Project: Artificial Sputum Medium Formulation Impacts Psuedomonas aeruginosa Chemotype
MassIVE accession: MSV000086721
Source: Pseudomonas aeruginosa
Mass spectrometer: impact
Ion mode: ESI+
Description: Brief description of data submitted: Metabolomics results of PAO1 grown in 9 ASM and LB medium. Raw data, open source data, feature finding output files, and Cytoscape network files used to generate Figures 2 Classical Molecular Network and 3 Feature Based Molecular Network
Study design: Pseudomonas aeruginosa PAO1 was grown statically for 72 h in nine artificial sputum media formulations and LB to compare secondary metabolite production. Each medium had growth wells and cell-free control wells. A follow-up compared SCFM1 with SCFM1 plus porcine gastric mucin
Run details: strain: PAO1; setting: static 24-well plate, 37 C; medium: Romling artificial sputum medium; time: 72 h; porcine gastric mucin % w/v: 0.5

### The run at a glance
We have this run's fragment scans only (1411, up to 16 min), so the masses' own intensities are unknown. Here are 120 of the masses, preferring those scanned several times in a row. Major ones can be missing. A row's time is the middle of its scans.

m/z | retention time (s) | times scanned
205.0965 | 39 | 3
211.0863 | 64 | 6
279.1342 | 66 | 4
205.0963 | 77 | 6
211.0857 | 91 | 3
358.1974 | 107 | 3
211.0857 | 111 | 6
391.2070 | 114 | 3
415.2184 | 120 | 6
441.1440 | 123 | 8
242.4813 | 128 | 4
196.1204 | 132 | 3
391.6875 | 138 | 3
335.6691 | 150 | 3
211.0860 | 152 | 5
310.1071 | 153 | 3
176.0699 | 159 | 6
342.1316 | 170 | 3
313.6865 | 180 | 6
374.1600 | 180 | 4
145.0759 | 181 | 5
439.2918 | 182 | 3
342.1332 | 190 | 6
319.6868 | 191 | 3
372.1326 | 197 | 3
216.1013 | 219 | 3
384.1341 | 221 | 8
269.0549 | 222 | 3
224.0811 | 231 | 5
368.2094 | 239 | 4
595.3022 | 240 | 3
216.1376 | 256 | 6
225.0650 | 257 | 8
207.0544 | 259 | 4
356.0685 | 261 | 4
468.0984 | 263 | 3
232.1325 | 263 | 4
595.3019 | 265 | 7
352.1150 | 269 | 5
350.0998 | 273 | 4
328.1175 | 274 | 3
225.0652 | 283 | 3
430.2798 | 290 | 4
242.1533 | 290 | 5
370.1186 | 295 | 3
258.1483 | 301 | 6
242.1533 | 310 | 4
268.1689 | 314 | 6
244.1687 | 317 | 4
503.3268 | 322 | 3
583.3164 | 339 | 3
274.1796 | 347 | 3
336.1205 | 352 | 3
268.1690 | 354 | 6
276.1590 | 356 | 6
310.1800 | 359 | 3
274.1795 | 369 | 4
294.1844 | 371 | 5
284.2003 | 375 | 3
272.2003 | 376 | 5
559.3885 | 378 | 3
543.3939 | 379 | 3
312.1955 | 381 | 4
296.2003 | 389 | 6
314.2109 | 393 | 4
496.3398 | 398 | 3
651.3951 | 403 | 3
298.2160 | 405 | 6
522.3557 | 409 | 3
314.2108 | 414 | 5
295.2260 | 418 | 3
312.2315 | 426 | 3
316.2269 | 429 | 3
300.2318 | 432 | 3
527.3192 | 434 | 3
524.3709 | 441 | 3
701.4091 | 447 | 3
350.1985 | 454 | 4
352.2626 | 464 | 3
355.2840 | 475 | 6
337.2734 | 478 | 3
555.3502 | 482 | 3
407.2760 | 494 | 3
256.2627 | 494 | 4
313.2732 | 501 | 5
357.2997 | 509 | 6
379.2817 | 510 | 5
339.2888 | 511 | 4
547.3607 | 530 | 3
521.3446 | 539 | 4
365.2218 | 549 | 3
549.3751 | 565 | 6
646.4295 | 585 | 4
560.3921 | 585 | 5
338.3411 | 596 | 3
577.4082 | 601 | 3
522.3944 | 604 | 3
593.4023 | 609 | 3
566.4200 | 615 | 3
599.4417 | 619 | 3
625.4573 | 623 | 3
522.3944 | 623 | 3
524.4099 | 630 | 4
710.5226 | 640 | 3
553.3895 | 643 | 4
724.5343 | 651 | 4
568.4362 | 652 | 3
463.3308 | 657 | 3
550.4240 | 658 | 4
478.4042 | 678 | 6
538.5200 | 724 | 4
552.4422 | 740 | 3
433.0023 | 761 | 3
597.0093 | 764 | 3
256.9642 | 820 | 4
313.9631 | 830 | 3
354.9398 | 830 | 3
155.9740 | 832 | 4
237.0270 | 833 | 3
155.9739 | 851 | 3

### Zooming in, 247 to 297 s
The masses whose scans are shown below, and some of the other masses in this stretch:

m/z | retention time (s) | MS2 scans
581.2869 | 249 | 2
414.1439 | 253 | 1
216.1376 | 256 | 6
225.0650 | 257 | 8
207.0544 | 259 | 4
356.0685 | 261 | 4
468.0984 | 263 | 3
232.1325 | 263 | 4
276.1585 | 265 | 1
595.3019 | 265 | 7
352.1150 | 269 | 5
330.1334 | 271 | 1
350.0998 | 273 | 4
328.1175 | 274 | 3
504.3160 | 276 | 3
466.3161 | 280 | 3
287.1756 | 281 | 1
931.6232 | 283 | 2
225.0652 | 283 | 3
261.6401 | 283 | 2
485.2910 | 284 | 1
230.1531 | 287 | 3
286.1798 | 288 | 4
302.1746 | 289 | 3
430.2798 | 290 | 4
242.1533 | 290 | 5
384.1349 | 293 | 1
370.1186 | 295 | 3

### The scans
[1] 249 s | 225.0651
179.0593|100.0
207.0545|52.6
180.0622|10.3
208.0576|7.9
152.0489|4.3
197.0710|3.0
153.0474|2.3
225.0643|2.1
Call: [M+H]+, C13H8N2O2, O=C(O)c1cccc2nc3ccccc3nc12, phenazine-1-carboxylic acid [level 2]. (Organoheterocyclic compounds > Diazanaphthalenes).
Assigned peaks: 152.0489 C11H6N+ (C2H3NO2 lost); 179.0593 C12H7N2+ (CH2O2 lost); 197.0710 C12H9N2O+ (CO lost); 207.0545 C13H7N2O+ (H2O lost); 225.0643 precursor

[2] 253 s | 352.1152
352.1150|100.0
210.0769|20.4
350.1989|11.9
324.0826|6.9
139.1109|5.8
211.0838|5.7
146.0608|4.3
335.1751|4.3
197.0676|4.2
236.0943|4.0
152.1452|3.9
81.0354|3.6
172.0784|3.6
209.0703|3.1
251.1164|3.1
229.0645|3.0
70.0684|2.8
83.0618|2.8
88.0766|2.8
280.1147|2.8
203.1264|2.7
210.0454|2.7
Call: Tentative composition C18H19NNaO5+. A better scan would help confirm this.

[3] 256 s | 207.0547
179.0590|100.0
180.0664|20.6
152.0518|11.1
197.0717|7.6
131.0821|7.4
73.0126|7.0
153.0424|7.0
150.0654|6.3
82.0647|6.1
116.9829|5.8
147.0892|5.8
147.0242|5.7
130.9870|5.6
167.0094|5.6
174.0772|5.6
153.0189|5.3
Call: Appears at about the same time as scan 1, and the two masses fit one molecule, C13H8N2O2, as [M+H]+ there and [M+H-H2O]+ here. Tentatively phenazine-1-carboxylic acid, O=C(O)c1cccc2nc3ccccc3nc12 (C13H8N2O2, [M+H-H2O]+). A better scan would help confirm this.
Assigned peaks: 179.0590 C12H7N2+ (CO lost)
Chance of each structure for C13H8N2O2 [M+H-H2O]+: phenazine-1-carboxylic acid, O=C(O)c1cccc2nc3ccccc3nc12: 63%; phenazin-1-yl formate, O=COc1cccc2nc3ccccc3nc12: 9%; other: 28%

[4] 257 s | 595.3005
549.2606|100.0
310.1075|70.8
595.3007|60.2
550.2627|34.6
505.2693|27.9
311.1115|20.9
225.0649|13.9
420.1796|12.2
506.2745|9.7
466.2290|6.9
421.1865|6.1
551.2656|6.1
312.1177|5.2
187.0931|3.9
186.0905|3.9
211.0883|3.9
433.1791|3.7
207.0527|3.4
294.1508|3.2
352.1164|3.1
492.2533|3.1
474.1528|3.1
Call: Neutral losses: C2H6O to 549.2606. Candidate ion formulas, none certain: C33H43N2O8+ 0.21.

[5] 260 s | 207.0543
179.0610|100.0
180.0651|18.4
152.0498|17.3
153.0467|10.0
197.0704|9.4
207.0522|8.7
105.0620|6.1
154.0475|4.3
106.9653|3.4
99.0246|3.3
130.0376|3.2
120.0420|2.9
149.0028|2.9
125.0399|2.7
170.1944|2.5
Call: Elutes with scan 1, and the two masses fit one molecule, C13H8N2O2, as [M+H]+ there and [M+H-H2O]+ here. Tentatively phenazine-1-carboxylic acid, O=C(O)c1cccc2nc3ccccc3nc12 (C13H8N2O2, [M+H-H2O]+). A better scan would help confirm this.
Assigned peaks: 152.0498 C11H6N+ (C2HNO lost); 179.0610 C12H7N2+ (CO lost)
Chance of each structure for C13H8N2O2 [M+H-H2O]+: phenazine-1-carboxylic acid, O=C(O)c1cccc2nc3ccccc3nc12: 62%; phenazin-1-yl formate, O=COc1cccc2nc3ccccc3nc12: 9%; other: 29%

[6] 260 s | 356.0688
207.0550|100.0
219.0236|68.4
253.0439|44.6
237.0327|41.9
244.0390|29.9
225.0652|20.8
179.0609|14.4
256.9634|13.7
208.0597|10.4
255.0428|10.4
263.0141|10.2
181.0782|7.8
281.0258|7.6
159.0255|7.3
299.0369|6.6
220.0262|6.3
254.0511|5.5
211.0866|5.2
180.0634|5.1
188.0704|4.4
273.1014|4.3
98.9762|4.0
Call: Candidate ion formulas, none certain: C17H14N3O4S+ 0.69; C10H19N3O7PS+ 0.24. Top candidate: [M+H]+ of C17H13N3O4S. Assuming C17H14N3O4S+: assigned ions: 299.0369 C16H11O4S+, 281.0258 C16H9O3S+, 253.0439 C14H9N2OS+, 237.0327 C10H9N2O3S+, 225.0652 C13H9N2O2+, 219.0236 C10H7N2O2S+, 211.0866 C13H11N2O+, 207.0550 C13H7N2O+, 188.0704 C11H10NO2+, 179.0609 C12H7N2+, 159.0255 C10H7S+.

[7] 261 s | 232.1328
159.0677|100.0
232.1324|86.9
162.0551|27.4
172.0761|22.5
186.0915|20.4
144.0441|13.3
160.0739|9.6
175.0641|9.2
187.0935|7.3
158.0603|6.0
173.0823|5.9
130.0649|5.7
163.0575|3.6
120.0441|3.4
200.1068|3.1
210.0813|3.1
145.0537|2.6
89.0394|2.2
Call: Tentatively 1-hydroxy-2-pentylquinolin-4-one, CCCCCc1cc(=O)c2ccccc2n1O (C14H17NO2, [M+H]+). Likely class: Quinolines and derivatives.
Assigned peaks: 130.0649 C9H8N+; 144.0441 C9H6NO+ (C5H12O lost); 158.0603 C10H8NO+ (C4H10O lost); 162.0551 C9H8NO2+ (C5H10 lost); 172.0761 C11H10NO+ (C3H8O lost); 186.0915 C12H12NO+ (C2H6O lost); 232.1324 precursor
Chance of each structure for C14H17NO2 [M+H]+: 1-hydroxy-2-pentylquinolin-4-one, CCCCCc1cc(=O)c2ccccc2n1O: 58%; other: 42%

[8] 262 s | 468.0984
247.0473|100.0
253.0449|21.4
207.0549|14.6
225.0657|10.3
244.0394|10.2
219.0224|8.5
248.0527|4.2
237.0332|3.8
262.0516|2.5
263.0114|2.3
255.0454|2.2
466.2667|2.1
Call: Candidate ion formulas, none certain: C20H24NO8P2+ 0.09.

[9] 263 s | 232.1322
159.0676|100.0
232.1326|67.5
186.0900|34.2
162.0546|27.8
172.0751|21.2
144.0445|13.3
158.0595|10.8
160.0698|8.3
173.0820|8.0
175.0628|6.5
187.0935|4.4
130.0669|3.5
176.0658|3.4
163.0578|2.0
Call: Tentatively 1-hydroxy-2-pentylquinolin-4-one, CCCCCc1cc(=O)c2ccccc2n1O (C14H17NO2, [M+H]+). Likely class: Quinolines and derivatives.
Assigned peaks: 144.0445 C9H6NO+ (C5H12O lost); 158.0595 C10H8NO+ (C4H10O lost); 162.0546 C9H8NO2+ (C5H10 lost); 172.0751 C11H10NO+ (C3H8O lost); 186.0900 C12H12NO+ (C2H6O lost); 232.1326 precursor
Chance of each structure for C14H17NO2 [M+H]+: 1-hydroxy-2-pentylquinolin-4-one, CCCCCc1cc(=O)c2ccccc2n1O: 59%; other: 41%

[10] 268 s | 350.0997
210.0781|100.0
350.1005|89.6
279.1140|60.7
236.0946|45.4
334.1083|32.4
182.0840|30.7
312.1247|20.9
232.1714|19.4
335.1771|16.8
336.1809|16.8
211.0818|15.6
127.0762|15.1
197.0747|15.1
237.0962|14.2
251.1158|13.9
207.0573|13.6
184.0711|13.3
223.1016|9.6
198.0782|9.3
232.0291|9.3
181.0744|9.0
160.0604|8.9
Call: Tentative composition C18H17NNaO5+. A better scan would help confirm this.

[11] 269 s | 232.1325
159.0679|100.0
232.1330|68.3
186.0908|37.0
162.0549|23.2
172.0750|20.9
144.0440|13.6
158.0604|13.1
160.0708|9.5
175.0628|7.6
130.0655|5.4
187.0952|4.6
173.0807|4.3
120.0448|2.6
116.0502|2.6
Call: Tentatively 1-hydroxy-2-pentylquinolin-4-one, CCCCCc1cc(=O)c2ccccc2n1O (C14H17NO2, [M+H]+). Likely class: Quinolines and derivatives.
Assigned peaks: 130.0655 C9H8N+; 144.0440 C9H6NO+ (C5H12O lost); 158.0604 C10H8NO+ (C4H10O lost); 162.0549 C9H8NO2+ (C5H10 lost); 172.0750 C11H10NO+ (C3H8O lost); 186.0908 C12H12NO+ (C2H6O lost); 232.1330 precursor
Chance of each structure for C14H17NO2 [M+H]+: 1-hydroxy-2-pentylquinolin-4-one, CCCCCc1cc(=O)c2ccccc2n1O: 59%; other: 41%

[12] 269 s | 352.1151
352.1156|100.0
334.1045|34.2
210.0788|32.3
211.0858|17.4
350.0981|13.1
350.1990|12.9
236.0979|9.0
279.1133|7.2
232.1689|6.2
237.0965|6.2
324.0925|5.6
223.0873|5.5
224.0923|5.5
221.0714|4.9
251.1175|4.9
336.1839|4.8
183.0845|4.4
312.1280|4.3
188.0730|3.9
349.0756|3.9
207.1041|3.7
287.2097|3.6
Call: Tentative composition C20H18NO5+. A better scan would help confirm this.

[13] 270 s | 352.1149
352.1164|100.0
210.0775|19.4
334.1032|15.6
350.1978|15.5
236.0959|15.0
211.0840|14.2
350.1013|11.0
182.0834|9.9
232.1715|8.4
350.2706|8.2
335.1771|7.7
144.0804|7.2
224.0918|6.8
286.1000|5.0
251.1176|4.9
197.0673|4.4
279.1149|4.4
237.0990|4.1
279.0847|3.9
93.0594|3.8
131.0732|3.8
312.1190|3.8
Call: Tentative composition C20H18NO5+. A better scan would help confirm this.

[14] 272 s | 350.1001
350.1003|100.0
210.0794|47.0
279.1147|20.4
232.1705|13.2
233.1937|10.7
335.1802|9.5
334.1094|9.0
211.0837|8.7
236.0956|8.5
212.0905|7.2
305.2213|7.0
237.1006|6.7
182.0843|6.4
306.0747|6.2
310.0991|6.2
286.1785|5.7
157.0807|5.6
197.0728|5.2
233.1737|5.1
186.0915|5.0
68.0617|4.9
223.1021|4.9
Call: Tentative composition C18H17NNaO5+. A better scan would help confirm this.

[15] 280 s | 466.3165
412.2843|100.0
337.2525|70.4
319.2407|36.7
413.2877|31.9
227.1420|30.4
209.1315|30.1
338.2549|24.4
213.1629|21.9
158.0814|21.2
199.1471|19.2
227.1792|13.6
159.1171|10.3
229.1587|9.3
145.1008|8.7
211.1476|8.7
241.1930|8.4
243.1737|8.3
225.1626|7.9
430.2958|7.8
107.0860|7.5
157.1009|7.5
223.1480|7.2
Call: Neutral formula C26H43NO6 ([M+H]+); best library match glycocholic acid, SMILES OC1CC2CC(O)CCC2(C)C2CC(O)C3(C)C(C(C)CCC(O)=NCC(=O)O)CCC3C12. Compound class: Lipids and lipid-like molecules > Steroids and steroid derivatives.
Assigned peaks: 107.0860 C8H11+; 145.1008 C11H13+; 157.1009 C12H13+; 158.0814 C7H12NO3+ (piece *C(C)CCC(O)=NCC(=O)O); 159.1171 C12H15+; 199.1471 C15H19+; 209.1315 C16H17+; 211.1476 C16H19+; 213.1629 C16H21+; 223.1480 C17H19+; 225.1626 C17H21+; 227.1420 C16H19O+; 227.1792 C17H23+; 241.1930 C18H25+; 319.2407 C24H31+; 337.2525 C24H33O+; 412.2843 C26H38NO3+ (3 H2O lost); 430.2958 C26H40NO4+ (2 H2O lost)

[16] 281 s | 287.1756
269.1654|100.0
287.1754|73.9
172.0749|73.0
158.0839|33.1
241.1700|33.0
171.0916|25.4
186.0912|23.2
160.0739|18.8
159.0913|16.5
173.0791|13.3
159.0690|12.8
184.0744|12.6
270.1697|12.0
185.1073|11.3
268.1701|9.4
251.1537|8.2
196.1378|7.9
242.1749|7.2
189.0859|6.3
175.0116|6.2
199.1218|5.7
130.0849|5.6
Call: C17H23N2O2+; most likely C17H22N2O2 as [M+H]+. No structure assigned.
Assigned peaks: 130.0849 C6H12NO2+; 159.0913 C10H11N2+; 171.0916 C11H11N2+; 172.0749 C11H10NO+; 185.1073 C12H13N2+; 186.0912 C12H12NO+; 199.1218 C13H15N2+ (C4H8O2 lost); 241.1700 C16H21N2+ (CH2O2 lost); 251.1537 C17H19N2+ (2 H2O lost); 269.1654 C17H21N2O+ (H2O lost); 287.1754 precursor

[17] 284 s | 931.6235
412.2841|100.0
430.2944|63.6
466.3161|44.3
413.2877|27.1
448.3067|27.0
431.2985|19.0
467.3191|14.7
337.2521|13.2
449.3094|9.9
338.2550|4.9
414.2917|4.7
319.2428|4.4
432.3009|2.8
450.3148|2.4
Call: Appears at about the same time as scan 15, and together they fit one molecule, C26H43NO6, as [M+H]+ there and [2M+H]+ here. So this ion is probably C52H87N2O12+.
Assigned peaks: 319.2428 C24H31+; 337.2521 C24H33O+; 412.2841 C26H38NO3+; 430.2944 C26H40NO4+; 448.3067 C26H42NO5+; 466.3161 C26H44NO6+

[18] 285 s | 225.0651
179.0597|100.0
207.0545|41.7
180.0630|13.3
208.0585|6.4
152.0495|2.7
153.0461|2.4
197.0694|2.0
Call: [M+H]+ of phenazine-1-carboxylic acid (C13H8N2O2); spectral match. O=C(O)c1cccc2nc3ccccc3nc12.
Assigned peaks: 152.0495 C11H6N+ (C2H3NO2 lost); 179.0597 C12H7N2+ (CH2O2 lost); 197.0694 C12H9N2O+ (CO lost); 207.0545 C13H7N2O+ (H2O lost)

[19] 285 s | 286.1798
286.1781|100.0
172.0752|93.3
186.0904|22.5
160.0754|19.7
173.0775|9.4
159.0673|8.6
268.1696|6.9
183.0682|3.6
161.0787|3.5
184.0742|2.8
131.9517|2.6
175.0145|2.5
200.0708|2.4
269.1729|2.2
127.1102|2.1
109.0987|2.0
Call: C18H24NO2+; most likely C18H23NO2 as [M+H]+. No structure assigned. Likely class: Quinolines and derivatives.
Assigned peaks: 160.0754 C10H10NO+; 172.0752 C11H10NO+; 186.0904 C12H12NO+; 268.1696 C18H22NO+ (H2O lost); 286.1781 precursor

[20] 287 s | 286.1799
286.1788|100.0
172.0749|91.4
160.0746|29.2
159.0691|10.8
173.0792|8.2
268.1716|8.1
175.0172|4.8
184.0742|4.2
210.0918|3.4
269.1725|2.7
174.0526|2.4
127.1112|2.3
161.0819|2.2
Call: C18H24NO2+; most likely C18H23NO2 as [M+H]+. No structure assigned. Likely class: Quinolines and derivatives.
Assigned peaks: 160.0746 C10H10NO+; 172.0749 C11H10NO+; 268.1716 C18H22NO+ (H2O lost); 286.1788 precursor

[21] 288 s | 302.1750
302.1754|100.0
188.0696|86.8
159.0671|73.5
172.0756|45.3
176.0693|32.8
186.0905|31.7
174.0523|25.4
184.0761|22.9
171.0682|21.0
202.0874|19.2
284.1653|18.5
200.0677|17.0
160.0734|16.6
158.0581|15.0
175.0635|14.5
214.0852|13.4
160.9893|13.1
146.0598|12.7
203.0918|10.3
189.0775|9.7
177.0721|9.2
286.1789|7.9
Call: C18H24NO3+; most likely C18H23NO3 as [M+H]+. No structure assigned. Likely class: Quinolines and derivatives.
Assigned peaks: 146.0598 C9H8NO+; 172.0756 C11H10NO+; 176.0693 C10H10NO2+; 184.0761 C12H10NO+; 186.0905 C12H12NO+; 188.0696 C11H10NO2+; 202.0874 C12H12NO2+; 214.0852 C13H12NO2+ (C5H12O lost); 284.1653 C18H22NO2+ (H2O lost); 302.1754 precursor
Chance of each structure for C18H23NO3 [M+H]+: CCCCCC(=O)CCCc1cc(=O)c2ccccc2n1O (in silico): 10%; other: 90%

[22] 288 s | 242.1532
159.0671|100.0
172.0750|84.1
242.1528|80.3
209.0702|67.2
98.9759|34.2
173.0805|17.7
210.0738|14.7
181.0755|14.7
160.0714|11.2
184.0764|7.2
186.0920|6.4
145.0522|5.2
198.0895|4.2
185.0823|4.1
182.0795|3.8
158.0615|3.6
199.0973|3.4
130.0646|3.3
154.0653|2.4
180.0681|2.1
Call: Ion formula C16H20NO+; adduct and structure open. Likely class: Quinolines and derivatives.
Assigned peaks: 172.0750 C11H10NO+ (C5H10 lost); 184.0764 C12H10NO+ (C4H10 lost); 186.0920 C12H12NO+ (C4H8 lost); 198.0895 C13H12NO+ (C3H8 lost); 242.1528 precursor

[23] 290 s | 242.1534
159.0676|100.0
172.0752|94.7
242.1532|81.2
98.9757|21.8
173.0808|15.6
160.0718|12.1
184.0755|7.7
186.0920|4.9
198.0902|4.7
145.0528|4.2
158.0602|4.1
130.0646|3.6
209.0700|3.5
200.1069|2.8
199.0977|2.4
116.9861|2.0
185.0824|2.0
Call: Ion formula C16H20NO+; adduct and structure open. Likely class: Quinolines and derivatives.
Assigned peaks: 158.0602 C10H8NO+ (C6H12 lost); 172.0752 C11H10NO+ (C5H10 lost); 184.0755 C12H10NO+ (C4H10 lost); 186.0920 C12H12NO+ (C4H8 lost); 198.0902 C13H12NO+ (C3H8 lost); 242.1532 precursor

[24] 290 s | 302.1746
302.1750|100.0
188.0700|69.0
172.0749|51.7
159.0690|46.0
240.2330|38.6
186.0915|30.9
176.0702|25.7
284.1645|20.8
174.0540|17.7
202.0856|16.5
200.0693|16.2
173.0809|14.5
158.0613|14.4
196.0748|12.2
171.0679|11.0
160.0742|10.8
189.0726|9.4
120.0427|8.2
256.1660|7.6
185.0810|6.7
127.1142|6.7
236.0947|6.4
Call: Tentative composition C18H24NO3+.
Assigned peaks: 172.0749 C11H10NO+; 174.0540 C10H8NO2+; 176.0702 C10H10NO2+; 186.0915 C12H12NO+; 188.0700 C11H10NO2+; 200.0693 C12H10NO2+; 202.0856 C12H12NO2+; 284.1645 C18H22NO2+ (H2O lost); 302.1750 precursor

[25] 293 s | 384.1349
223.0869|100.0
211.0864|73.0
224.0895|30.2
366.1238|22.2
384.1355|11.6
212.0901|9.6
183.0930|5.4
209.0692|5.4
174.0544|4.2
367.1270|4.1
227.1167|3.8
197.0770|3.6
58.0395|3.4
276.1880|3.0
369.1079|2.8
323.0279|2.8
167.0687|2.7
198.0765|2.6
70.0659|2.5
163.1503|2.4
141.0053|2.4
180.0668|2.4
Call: Neutral losses: H2O to 366.1238.

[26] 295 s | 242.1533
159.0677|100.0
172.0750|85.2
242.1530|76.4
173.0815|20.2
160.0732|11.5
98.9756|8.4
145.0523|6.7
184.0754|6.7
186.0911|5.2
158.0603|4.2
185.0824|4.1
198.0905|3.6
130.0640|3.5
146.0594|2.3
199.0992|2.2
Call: Ion formula C16H20NO+; adduct and structure open. Likely class: Quinolines and derivatives.
Assigned peaks: 158.0603 C10H8NO+ (C6H12 lost); 172.0750 C11H10NO+ (C5H10 lost); 184.0754 C12H10NO+ (C4H10 lost); 186.0911 C12H12NO+ (C4H8 lost); 242.1530 precursor

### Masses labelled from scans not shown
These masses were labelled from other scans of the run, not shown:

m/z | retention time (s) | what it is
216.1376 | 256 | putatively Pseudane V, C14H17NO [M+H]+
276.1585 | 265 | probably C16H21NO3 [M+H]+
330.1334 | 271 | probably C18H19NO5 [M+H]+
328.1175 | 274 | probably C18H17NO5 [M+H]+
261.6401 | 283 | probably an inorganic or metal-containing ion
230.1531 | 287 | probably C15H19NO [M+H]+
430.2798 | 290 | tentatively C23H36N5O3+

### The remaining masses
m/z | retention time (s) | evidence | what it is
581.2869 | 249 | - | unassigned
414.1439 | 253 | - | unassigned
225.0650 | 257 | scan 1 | putatively phenazine-1-carboxylic acid, C13H8N2O2 [M+H]+
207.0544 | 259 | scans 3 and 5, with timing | probably [M+H-H2O]+ of the molecule that gives 225.0650 (putatively phenazine-1-carboxylic acid)
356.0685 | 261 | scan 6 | unassigned
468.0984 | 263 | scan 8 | unassigned
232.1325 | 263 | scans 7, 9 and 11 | tentatively 1-hydroxy-2-pentylquinolin-4-one, C14H17NO2 [M+H]+
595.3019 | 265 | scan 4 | unassigned
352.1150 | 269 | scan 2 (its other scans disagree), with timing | probably [M+Na]+ of the molecule that gives 330.1334 (C18H19NO5)
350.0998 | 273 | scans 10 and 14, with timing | probably [M+Na]+ of the molecule that gives 328.1175 (C18H17NO5)
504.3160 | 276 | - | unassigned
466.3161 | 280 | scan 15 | putatively glycocholic acid, C26H43NO6 [M+H]+
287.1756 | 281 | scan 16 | probably C17H22N2O2 [M+H]+
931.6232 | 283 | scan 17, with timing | probably [2M+H]+ of the molecule that gives 466.3161 (putatively glycocholic acid)
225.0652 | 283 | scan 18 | putatively phenazine-1-carboxylic acid, C13H8N2O2 [M+H]+
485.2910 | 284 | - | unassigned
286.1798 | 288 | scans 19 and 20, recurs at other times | probably C18H23NO2 [M+H]+ (perhaps background, or a peak's tail)
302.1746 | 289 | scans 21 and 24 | probably C18H23NO3 [M+H]+
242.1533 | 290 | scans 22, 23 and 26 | C16H20NO+
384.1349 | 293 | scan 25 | unassigned
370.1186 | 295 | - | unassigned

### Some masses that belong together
- At 257 s, 2 masses probably come from one molecule, putatively phenazine-1-carboxylic acid (C13H8N2O2): 225.0650 [M+H]+ and 207.0544 [M+H-H2O]+.
- At 271 s, 2 masses probably come from one molecule, C18H19NO5: 330.1334 [M+H]+ and 352.1150 [M+Na]+.
- At 274 s, 2 masses probably come from one molecule, C18H17NO5: 328.1175 [M+H]+ and 350.0998 [M+Na]+.
- At 280 s, 2 masses probably come from one molecule, putatively glycocholic acid (C26H43NO6): 466.3161 [M+H]+ and 931.6232 [2M+H]+.